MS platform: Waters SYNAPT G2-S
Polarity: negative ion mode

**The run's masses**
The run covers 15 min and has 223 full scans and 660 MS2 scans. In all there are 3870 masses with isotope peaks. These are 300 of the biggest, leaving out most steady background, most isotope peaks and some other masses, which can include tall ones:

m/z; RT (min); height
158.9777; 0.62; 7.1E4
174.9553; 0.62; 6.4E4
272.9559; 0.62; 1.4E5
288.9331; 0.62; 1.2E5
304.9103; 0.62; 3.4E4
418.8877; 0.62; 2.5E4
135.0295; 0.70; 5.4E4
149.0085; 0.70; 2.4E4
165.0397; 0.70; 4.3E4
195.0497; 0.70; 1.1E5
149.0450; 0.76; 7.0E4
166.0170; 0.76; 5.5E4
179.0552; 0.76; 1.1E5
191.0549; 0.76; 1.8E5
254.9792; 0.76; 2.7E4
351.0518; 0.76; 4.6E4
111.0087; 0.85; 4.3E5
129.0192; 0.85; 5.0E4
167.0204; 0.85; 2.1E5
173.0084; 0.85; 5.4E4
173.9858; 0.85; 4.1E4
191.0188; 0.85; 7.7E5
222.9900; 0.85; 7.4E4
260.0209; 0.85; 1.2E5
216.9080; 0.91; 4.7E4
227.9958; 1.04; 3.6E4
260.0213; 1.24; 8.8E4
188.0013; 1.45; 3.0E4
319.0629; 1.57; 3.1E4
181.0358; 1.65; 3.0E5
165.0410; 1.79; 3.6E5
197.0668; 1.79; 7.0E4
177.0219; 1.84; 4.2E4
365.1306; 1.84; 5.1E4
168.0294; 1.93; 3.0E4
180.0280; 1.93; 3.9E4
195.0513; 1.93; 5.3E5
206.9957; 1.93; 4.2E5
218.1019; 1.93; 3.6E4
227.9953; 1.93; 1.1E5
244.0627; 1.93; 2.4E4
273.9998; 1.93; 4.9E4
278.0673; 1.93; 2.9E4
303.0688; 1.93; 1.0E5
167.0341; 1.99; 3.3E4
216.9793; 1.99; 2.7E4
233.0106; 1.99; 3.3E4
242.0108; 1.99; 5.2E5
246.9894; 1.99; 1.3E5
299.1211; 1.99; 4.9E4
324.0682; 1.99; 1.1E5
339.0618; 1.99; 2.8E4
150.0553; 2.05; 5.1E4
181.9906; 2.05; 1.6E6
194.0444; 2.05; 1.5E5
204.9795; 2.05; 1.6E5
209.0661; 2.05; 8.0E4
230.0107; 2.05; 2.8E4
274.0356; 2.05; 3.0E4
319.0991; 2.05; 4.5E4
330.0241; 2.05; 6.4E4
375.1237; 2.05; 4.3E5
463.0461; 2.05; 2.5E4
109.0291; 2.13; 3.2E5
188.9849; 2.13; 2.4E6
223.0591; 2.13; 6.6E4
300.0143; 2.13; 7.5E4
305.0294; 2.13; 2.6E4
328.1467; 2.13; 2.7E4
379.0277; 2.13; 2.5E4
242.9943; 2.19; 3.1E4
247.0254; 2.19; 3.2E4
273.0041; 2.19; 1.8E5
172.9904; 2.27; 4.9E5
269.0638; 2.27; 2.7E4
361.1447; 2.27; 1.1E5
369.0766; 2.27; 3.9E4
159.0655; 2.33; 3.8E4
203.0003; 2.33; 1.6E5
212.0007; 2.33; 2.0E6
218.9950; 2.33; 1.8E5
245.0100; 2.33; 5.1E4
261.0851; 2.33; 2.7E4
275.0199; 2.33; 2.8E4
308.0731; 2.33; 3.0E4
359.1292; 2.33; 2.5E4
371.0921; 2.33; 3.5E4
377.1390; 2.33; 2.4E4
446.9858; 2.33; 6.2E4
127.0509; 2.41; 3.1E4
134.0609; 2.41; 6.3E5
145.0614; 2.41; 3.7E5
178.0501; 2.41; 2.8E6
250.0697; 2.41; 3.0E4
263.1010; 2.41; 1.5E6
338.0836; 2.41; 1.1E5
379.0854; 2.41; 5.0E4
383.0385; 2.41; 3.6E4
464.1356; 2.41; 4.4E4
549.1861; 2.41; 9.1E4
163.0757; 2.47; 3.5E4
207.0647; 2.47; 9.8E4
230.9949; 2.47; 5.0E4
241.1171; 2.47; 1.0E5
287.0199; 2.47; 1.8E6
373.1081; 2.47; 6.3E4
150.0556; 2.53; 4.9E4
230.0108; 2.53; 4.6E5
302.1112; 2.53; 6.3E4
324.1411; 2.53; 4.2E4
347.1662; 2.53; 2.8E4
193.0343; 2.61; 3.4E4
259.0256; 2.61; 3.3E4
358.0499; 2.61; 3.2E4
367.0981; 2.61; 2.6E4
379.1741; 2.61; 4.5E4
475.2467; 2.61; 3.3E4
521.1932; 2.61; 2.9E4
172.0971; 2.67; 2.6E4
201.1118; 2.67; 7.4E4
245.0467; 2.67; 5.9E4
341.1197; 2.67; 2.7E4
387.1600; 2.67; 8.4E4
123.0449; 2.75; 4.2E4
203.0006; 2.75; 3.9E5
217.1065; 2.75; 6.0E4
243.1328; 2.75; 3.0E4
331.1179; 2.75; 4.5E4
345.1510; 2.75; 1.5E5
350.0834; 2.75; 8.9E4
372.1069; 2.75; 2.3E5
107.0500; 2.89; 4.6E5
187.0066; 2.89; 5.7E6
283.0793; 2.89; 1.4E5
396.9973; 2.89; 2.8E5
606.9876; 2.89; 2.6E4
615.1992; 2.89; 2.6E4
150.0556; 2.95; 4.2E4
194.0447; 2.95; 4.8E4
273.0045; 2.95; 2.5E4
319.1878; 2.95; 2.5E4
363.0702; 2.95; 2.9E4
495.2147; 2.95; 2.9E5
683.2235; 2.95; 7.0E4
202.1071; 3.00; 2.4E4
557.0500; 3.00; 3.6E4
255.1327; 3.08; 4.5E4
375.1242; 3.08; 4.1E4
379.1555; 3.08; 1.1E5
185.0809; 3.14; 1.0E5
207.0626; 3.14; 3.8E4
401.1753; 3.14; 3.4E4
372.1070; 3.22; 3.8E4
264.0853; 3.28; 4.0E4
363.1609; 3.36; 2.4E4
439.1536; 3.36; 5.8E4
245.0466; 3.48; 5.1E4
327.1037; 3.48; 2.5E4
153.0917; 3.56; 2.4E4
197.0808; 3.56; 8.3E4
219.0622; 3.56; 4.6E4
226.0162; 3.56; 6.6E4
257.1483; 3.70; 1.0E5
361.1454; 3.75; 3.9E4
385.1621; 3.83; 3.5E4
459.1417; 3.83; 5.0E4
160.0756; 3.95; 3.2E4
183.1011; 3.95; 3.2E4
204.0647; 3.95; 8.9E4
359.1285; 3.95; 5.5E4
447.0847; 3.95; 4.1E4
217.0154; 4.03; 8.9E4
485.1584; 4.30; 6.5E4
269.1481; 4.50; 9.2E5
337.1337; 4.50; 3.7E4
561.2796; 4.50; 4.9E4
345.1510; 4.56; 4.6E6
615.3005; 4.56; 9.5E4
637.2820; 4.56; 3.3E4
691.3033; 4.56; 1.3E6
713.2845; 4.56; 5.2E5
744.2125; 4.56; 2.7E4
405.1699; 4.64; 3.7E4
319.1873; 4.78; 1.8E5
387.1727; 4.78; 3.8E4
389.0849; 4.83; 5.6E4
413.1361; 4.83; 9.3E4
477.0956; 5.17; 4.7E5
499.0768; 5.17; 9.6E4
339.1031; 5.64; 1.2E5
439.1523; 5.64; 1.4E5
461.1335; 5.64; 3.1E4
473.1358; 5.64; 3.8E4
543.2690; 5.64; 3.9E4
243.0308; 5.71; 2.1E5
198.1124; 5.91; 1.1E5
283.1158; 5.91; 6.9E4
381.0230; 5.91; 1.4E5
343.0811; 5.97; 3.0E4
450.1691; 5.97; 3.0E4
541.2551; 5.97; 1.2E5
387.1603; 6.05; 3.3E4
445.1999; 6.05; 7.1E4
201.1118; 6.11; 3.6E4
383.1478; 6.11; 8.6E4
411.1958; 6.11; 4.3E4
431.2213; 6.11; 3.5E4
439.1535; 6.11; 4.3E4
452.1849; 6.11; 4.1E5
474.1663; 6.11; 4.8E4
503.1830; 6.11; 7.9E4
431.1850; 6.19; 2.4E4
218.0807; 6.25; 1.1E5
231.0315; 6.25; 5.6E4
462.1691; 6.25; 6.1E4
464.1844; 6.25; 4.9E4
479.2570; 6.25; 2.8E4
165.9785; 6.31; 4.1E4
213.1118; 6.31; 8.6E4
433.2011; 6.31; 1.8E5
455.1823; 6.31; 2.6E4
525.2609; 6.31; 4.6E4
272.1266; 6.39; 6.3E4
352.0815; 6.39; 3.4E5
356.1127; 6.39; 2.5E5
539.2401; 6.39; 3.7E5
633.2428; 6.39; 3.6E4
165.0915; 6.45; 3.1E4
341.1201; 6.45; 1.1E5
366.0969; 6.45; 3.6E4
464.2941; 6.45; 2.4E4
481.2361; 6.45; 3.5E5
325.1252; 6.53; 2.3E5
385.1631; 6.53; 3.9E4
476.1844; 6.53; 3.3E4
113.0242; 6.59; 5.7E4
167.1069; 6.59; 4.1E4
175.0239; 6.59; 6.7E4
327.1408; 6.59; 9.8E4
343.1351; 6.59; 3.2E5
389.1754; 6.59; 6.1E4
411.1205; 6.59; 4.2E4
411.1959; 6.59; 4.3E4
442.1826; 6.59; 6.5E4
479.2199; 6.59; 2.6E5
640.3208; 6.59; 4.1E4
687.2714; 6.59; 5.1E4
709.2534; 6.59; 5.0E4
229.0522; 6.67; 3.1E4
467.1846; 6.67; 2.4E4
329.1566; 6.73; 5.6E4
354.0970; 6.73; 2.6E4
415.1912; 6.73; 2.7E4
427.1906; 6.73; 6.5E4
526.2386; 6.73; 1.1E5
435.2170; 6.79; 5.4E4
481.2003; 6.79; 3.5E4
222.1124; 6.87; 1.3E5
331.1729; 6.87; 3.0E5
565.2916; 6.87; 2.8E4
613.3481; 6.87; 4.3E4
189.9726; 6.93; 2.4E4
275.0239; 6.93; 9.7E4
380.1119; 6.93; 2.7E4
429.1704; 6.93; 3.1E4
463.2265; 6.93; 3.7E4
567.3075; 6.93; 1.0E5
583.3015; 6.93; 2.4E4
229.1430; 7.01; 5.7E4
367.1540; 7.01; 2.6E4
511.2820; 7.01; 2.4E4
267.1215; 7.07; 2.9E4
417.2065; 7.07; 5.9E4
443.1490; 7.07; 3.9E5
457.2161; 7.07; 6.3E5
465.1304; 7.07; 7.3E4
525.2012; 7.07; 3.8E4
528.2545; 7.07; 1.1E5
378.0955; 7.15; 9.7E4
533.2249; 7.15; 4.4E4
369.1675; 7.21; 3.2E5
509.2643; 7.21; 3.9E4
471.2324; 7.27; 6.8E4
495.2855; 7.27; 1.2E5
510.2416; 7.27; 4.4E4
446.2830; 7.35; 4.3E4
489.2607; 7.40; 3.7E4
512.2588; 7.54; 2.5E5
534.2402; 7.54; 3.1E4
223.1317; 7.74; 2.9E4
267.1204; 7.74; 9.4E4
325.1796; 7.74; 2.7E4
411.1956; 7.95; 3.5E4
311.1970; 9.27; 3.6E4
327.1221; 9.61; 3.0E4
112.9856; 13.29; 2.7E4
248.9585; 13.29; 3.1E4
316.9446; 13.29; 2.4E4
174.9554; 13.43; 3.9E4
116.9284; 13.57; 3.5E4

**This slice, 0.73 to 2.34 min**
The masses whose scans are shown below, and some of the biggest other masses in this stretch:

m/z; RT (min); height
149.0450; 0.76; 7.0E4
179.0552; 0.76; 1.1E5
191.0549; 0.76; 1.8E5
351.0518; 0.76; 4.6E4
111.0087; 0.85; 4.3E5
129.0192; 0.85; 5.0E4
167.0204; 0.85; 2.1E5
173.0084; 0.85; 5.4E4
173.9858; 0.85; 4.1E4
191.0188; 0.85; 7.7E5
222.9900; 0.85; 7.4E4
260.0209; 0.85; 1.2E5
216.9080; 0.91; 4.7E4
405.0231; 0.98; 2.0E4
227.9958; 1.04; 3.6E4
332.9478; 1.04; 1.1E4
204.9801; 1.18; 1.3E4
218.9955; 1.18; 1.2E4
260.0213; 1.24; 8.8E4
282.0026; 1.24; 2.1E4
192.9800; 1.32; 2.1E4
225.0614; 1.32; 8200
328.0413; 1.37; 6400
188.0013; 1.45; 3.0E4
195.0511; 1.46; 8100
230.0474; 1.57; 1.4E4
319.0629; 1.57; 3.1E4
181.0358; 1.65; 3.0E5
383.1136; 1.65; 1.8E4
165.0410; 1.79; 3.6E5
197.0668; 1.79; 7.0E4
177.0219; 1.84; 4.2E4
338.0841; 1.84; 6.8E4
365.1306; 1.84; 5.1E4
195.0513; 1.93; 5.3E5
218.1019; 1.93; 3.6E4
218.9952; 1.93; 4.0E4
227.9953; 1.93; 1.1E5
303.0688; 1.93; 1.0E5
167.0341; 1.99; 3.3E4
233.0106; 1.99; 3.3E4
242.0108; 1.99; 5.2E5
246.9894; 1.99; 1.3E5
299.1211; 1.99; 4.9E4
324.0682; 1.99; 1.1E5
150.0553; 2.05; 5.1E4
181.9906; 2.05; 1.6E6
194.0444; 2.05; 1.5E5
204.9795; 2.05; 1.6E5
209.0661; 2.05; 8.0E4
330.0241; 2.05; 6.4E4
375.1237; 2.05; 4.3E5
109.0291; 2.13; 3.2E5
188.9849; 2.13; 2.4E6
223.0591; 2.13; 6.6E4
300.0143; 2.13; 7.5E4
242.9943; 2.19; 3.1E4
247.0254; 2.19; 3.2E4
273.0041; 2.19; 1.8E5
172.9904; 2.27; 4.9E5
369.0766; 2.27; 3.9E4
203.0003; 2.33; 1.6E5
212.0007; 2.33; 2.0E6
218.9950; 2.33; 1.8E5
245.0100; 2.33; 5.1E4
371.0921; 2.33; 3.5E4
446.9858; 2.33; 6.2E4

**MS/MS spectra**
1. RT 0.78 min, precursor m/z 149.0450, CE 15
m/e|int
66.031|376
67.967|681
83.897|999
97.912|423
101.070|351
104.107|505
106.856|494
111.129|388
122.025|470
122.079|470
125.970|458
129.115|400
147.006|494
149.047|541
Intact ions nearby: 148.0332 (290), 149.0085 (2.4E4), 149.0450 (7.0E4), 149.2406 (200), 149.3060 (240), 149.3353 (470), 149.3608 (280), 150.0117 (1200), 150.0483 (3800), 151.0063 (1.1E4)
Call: Tentative composition C5H9O5-. A better scan would help confirm this. Much of the strong signal is not assigned to this ion.

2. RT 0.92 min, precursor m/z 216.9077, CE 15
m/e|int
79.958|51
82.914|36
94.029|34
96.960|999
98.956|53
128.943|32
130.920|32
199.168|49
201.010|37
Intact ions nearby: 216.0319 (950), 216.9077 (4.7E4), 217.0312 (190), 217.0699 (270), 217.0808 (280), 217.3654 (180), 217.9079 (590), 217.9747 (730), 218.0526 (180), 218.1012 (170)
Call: Reads as inorganic or metal-containing ion.

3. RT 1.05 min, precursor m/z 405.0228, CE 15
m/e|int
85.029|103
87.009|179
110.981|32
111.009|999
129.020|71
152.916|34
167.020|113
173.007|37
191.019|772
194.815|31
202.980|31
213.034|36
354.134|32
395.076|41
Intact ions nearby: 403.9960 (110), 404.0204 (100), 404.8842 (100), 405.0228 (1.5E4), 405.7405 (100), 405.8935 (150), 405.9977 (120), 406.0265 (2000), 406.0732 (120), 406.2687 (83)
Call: Candidate ion formulas, none certain: C17H13N2O6S2-, score 0.09. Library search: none.

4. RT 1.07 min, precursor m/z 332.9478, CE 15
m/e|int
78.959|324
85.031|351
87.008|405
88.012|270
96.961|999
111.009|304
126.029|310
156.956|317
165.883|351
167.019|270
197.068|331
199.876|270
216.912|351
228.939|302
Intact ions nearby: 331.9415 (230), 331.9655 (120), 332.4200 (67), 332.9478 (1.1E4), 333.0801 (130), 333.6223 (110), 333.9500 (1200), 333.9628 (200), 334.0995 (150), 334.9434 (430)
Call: No formula scored well. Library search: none.

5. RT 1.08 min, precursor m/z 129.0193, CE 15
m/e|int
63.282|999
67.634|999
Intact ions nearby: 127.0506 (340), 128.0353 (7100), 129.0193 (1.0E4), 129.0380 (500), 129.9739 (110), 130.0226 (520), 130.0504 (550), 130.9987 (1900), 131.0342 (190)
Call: The ion is C5H5O4-. A better scan would help confirm this. Much of the strong signal is not assigned to this ion.

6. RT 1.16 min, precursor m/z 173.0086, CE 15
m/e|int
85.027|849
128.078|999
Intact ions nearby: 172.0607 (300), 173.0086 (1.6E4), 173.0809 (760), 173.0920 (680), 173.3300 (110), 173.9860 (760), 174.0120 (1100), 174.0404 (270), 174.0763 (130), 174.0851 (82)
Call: The ion is C6H5O6-. A better scan would help confirm this. Much of the strong signal is not assigned to this ion.

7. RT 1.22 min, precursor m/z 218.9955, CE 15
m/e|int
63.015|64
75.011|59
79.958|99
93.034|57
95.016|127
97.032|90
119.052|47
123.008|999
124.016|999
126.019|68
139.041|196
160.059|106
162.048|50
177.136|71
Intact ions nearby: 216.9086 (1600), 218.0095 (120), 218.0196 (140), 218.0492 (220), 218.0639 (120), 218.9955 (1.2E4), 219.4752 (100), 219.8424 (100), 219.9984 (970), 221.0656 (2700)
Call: C7H7O6S-; most likely C7H8O6S as [M-H]-. No structure assigned.
Peaks:
- m/z 93.034 C6H5O- loss of CH2O5S
- m/z 139.041 C7H7O3- loss of SO3
Ranked candidates for C7H8O6S [M-H]-:
- (4-hydroxy-2-methoxyphenyl) hydrogen sulfate, COc1cc(O)ccc1OS(=O)(=O)O, p=14%
- COc1cc(OS(=O)(=O)O)ccc1O (in silico), p=9%
- something else, p=77%

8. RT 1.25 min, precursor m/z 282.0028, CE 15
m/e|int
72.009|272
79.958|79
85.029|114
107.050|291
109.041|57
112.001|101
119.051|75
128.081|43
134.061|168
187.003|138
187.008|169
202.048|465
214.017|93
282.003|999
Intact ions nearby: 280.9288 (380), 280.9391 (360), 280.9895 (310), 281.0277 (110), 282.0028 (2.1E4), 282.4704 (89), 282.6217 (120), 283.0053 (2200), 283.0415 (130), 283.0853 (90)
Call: Neutral losses: SO3 to 202.048. No formula scored well. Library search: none.

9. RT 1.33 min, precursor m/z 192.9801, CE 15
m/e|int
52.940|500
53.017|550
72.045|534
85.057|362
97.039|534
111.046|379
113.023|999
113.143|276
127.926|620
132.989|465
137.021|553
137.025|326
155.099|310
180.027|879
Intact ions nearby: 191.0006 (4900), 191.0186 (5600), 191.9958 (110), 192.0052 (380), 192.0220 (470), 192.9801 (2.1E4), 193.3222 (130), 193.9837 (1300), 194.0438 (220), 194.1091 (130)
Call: Tentative composition C5H5O6S-. A better scan would help confirm this. Much of the strong signal is not assigned to this ion.

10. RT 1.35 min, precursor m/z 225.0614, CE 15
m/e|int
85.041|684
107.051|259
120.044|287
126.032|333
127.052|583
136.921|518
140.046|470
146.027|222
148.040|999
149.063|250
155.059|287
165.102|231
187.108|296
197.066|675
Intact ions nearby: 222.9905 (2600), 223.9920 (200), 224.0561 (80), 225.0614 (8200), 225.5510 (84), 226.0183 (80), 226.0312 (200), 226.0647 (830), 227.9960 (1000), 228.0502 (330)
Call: Tentative composition C8H9N4O4-. A better scan would help confirm this.

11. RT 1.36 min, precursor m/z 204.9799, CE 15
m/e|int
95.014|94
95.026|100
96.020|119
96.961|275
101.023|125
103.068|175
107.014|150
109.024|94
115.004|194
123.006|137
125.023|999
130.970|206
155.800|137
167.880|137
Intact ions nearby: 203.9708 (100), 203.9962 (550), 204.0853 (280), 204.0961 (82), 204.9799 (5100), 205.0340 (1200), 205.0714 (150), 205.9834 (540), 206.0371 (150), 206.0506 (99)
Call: The ion is C6H5O6S-. A better scan would help confirm this. Much of the strong signal is not assigned to this ion.

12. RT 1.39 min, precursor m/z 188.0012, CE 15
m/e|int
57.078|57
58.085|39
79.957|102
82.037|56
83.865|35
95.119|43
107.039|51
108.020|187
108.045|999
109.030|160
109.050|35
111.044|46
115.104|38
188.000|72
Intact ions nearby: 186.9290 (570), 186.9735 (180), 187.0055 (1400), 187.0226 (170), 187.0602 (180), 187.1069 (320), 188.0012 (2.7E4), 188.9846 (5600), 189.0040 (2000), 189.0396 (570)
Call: C6H6NO4S-; most likely C6H7NO4S as [M-H]-. No structure assigned. A better scan would help confirm this.
Peaks:
- m/z 108.045 C6H6NO- loss of SO3
- m/z 109.030 C6H5O2- loss of HNO2S
- m/z 188.000 C6H6NO4S- (precursor)
Ranked candidates for C6H7NO4S [M-H]-:
- 2-aminophenol-4-sulfonic acid, Nc1cc(S(=O)(=O)O)ccc1O, p=13%
- something else, p=87%

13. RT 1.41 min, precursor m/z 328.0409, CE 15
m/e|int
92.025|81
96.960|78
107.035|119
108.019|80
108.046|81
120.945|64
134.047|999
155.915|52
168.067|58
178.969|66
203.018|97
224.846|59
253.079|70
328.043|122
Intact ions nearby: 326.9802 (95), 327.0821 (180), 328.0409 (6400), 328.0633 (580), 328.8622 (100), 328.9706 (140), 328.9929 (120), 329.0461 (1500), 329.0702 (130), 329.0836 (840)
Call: No formula scored well. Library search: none.

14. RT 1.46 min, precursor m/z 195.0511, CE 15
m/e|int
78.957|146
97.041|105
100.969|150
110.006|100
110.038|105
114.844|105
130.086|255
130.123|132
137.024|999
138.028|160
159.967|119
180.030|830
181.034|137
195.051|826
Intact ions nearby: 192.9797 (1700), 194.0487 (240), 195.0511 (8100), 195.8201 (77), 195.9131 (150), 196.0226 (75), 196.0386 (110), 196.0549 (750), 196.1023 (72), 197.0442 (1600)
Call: The ion is C7H7N4O3-. A better scan would help confirm this.

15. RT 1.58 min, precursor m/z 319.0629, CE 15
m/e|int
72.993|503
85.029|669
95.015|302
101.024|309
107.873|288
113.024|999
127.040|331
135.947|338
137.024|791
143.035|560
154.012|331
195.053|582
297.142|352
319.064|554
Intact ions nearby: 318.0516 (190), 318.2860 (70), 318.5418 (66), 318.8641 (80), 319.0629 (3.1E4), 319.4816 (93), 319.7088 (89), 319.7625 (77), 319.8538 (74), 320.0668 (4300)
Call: No formula scored well. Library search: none.

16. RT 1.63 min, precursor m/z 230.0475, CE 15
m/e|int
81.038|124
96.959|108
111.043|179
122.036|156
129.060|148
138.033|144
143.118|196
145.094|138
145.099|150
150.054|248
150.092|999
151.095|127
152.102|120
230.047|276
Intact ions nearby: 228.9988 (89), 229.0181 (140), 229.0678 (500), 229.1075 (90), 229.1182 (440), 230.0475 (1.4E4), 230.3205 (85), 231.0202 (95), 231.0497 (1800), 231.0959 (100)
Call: The ion is C9H12NO4S-. A better scan would help confirm this.

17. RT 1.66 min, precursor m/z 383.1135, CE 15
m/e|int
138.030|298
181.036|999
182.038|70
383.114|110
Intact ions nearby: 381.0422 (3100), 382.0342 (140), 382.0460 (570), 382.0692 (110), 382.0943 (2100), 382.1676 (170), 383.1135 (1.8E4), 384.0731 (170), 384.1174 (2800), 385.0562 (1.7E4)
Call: Tentative composition C21H19O7-. A better scan would help confirm this.
Peaks:
- m/z 181.036 C5H9O7-
- m/z 383.114 C21H19O7- (precursor)

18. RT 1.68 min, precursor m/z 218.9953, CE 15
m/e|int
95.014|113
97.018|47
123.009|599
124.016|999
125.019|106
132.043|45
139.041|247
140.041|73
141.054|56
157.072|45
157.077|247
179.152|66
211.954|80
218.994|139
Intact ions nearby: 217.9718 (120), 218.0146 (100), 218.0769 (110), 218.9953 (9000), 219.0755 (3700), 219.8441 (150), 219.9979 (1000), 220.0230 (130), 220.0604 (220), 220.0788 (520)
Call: C7H7O6S-; most likely C7H8O6S as [M-H]-. No structure assigned. Likely class: Organic sulfuric acids and derivatives. A better scan would help confirm this.
Peaks:
- m/z 95.014 C5H3O2- loss of C2H4O4S
- m/z 139.041 C7H7O3- loss of SO3

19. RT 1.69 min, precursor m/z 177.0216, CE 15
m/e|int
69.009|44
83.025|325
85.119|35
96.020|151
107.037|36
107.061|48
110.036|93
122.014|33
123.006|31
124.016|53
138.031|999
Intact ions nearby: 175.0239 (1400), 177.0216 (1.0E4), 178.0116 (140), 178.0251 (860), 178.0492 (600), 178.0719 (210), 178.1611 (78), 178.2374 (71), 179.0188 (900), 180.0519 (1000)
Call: Tentative composition C6H7O6-. What was isolated is the M+2 isotope of that ion.

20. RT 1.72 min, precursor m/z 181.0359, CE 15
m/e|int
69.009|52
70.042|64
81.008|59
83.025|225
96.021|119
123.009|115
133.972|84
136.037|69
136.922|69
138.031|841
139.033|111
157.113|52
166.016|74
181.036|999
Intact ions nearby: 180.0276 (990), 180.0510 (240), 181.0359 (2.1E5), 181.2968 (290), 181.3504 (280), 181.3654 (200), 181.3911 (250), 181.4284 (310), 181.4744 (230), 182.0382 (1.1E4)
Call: Tentatively 1-methyluric acid, Cn1c(=O)[nH]c2[nH]c(=O)[nH]c2c1=O (C6H6N4O3, [M-H]-).
Peaks:
- m/z 69.009 C2HN2O- loss of C4H4N2O2
- m/z 83.025 C3H3N2O- loss of C3H2N2O2
- m/z 96.021 C3H2N3O- loss of C3H3NO2
- m/z 138.031 C5H4N3O2- loss of HNCO
- m/z 181.036 C6H5N4O3- (precursor)
Ranked candidates for C6H6N4O3 [M-H]-:
- 1-methyluric acid, Cn1c(=O)[nH]c2[nH]c(=O)[nH]c2c1=O, p=53%
- 9-Methyluric acid, Cn1c(=O)[nH]c2c(=O)[nH]c(=O)[nH]c21, p=12%
- 5-amino-3-methyl-6H-[1,3]oxazolo[4,5-d]pyrimidine-2,7-dione, Cn1c(=O)oc2c(=O)[nH]c(N)nc21, p=5%
- 3-hydroxy-8-methyl-7H-purine-2,6-dione, Cc1nc2c([nH]1)c(=O)[nH]c(=O)n2O, p=3%
- 3-hydroxy-9-methylpurine-2,6-dione, Cn1cnc2c(=O)[nH]c(=O)n(O)c21, p=3%
- something else, p=24%

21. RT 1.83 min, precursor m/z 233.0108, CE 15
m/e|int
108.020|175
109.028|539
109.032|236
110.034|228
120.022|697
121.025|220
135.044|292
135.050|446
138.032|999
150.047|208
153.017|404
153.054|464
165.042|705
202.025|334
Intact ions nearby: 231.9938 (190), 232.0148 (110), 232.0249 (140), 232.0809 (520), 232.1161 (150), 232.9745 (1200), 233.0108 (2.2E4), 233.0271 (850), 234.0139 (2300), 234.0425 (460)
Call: The ion is C8H9O6S-. A better scan would help confirm this. Much of the strong signal is not assigned to this ion.

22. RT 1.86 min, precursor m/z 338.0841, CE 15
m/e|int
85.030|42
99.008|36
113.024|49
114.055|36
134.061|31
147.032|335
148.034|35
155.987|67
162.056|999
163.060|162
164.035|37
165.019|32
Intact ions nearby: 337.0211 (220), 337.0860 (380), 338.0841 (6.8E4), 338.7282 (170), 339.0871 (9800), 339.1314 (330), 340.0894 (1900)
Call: C15H16NO8-; most likely C15H17NO8 as [M-H]-. No structure assigned.
Peaks:
- m/z 85.030 C4H5O2-
- m/z 113.024 C5H5O3-
- m/z 162.056 C9H8NO2- loss of C6H8O6
Ranked candidates for C15H17NO8 [M-H]-:
- CC1C(=O)Nc2ccc(OC3OC(C(=O)O)C(O)C(O)C3O)cc21 (in silico), p=14%
- something else, p=86%

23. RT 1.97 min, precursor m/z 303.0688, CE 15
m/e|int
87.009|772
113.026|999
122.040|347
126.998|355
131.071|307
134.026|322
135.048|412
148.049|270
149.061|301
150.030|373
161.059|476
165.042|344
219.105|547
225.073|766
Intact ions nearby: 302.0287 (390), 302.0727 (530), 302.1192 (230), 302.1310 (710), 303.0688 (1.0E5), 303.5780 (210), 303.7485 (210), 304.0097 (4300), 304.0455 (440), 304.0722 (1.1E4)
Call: No formula scored well. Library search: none.

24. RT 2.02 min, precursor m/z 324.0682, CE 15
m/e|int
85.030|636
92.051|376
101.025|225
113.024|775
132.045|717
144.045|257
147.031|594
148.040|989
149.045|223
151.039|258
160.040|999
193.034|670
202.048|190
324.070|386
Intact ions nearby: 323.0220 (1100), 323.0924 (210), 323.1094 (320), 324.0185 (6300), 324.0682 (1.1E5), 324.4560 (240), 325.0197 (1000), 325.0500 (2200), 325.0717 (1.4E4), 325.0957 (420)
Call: Candidate ion formulas, none certain: C15H12F2NO5-, score 0.69; C9H14N3O10-, score 0.18. The first would be C15H13F2NO5 as [M-H]-. Under C15H12F2NO5-: peaks explained: 202.048 C12H6F2N-, 160.040 C9H6NO2-, 151.039 C8H7O3-, 144.045 C9H6NO-, 132.045 C8H6NO-, 113.024 C5H5O3-, 101.025 C4H5O3-, 85.030 C4H5O2-. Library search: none.

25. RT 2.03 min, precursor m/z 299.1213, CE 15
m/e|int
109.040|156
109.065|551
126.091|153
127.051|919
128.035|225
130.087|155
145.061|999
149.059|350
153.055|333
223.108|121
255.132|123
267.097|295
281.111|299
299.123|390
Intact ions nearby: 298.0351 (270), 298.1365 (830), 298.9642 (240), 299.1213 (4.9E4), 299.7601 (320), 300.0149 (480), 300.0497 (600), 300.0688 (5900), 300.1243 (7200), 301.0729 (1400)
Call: Neutral losses: H2O to 281.111, CH4O to 267.097, CO2 to 255.132. No formula scored well. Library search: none.

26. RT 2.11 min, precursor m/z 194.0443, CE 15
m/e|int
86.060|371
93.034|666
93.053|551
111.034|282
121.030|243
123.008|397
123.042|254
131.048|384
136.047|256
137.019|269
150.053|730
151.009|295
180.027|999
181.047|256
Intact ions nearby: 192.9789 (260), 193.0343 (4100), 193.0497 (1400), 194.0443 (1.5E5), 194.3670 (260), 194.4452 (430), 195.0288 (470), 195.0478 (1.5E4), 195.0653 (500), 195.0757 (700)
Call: The ion is C9H8NO4-. A better scan would help confirm this. Much of the strong signal is not assigned to this ion.

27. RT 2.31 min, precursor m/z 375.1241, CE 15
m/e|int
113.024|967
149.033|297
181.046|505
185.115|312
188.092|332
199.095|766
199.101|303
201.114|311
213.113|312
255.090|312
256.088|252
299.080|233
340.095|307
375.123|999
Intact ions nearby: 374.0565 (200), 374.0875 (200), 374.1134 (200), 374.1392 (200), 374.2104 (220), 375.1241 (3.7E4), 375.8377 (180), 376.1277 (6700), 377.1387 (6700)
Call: No formula scored well. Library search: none.

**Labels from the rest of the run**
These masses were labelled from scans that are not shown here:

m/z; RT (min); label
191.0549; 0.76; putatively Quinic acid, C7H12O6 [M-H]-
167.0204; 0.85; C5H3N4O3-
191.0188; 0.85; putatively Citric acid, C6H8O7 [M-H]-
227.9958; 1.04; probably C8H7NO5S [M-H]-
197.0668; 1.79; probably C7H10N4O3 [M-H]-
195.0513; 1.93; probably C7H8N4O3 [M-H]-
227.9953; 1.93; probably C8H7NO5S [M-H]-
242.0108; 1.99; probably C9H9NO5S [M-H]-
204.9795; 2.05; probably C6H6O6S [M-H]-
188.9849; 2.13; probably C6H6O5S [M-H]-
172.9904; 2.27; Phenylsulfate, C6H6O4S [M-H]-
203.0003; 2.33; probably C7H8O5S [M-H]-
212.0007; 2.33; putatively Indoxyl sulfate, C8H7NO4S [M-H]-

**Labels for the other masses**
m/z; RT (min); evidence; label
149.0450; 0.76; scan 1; tentatively C5H9O5- (the spectrum may be mixed)
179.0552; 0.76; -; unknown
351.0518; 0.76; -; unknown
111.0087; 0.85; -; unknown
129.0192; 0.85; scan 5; probably C5H5O4- (the spectrum may be mixed)
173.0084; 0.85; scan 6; probably C6H5O6- (the spectrum may be mixed)
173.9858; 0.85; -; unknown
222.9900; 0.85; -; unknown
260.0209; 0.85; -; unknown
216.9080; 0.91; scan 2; probably an inorganic or metal-containing ion
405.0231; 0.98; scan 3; unknown
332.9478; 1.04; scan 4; unknown
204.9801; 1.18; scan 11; probably C6H5O6S- (the spectrum may be mixed)
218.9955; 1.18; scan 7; probably C7H8O6S [M-H]-
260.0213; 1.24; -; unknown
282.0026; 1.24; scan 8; unknown
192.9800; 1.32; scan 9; tentatively C5H5O6S- (the spectrum may be mixed)
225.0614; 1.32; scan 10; tentatively C8H9N4O4-
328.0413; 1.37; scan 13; unknown
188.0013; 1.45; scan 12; probably C6H7NO4S [M-H]-
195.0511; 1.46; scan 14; probably C7H7N4O3-
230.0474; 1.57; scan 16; probably C9H12NO4S-
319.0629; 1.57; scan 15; unknown
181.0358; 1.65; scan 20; tentatively 1-methyluric acid, C6H6N4O3 [M-H]-
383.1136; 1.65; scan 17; tentatively C21H19O7-
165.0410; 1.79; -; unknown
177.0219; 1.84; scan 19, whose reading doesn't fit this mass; unknown
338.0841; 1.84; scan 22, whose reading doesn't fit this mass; unknown
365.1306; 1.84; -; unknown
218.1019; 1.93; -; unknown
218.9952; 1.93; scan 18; probably C7H8O6S [M-H]-
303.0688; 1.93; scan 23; unknown
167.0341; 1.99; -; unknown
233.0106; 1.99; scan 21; probably C8H9O6S- (the spectrum may be mixed)
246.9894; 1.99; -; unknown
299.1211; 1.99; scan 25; unknown
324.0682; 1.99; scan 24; unknown
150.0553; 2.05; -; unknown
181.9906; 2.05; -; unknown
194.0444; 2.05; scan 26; probably C9H8NO4- (the spectrum may be mixed)
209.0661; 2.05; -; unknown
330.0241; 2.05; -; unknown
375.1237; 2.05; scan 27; unknown
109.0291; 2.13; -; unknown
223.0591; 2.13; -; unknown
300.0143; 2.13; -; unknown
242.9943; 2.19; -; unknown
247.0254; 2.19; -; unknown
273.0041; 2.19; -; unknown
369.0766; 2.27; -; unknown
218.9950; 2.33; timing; probably [M+HCOO]- of the molecule that gives 172.9904 (Phenylsulfate)
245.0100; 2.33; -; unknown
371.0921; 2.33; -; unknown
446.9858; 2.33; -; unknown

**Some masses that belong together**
- At 2.27 min, 2 masses probably come from one molecule, Phenylsulfate (C6H6O4S): 172.9904 [M-H]- and 218.9950 [M+HCOO]-.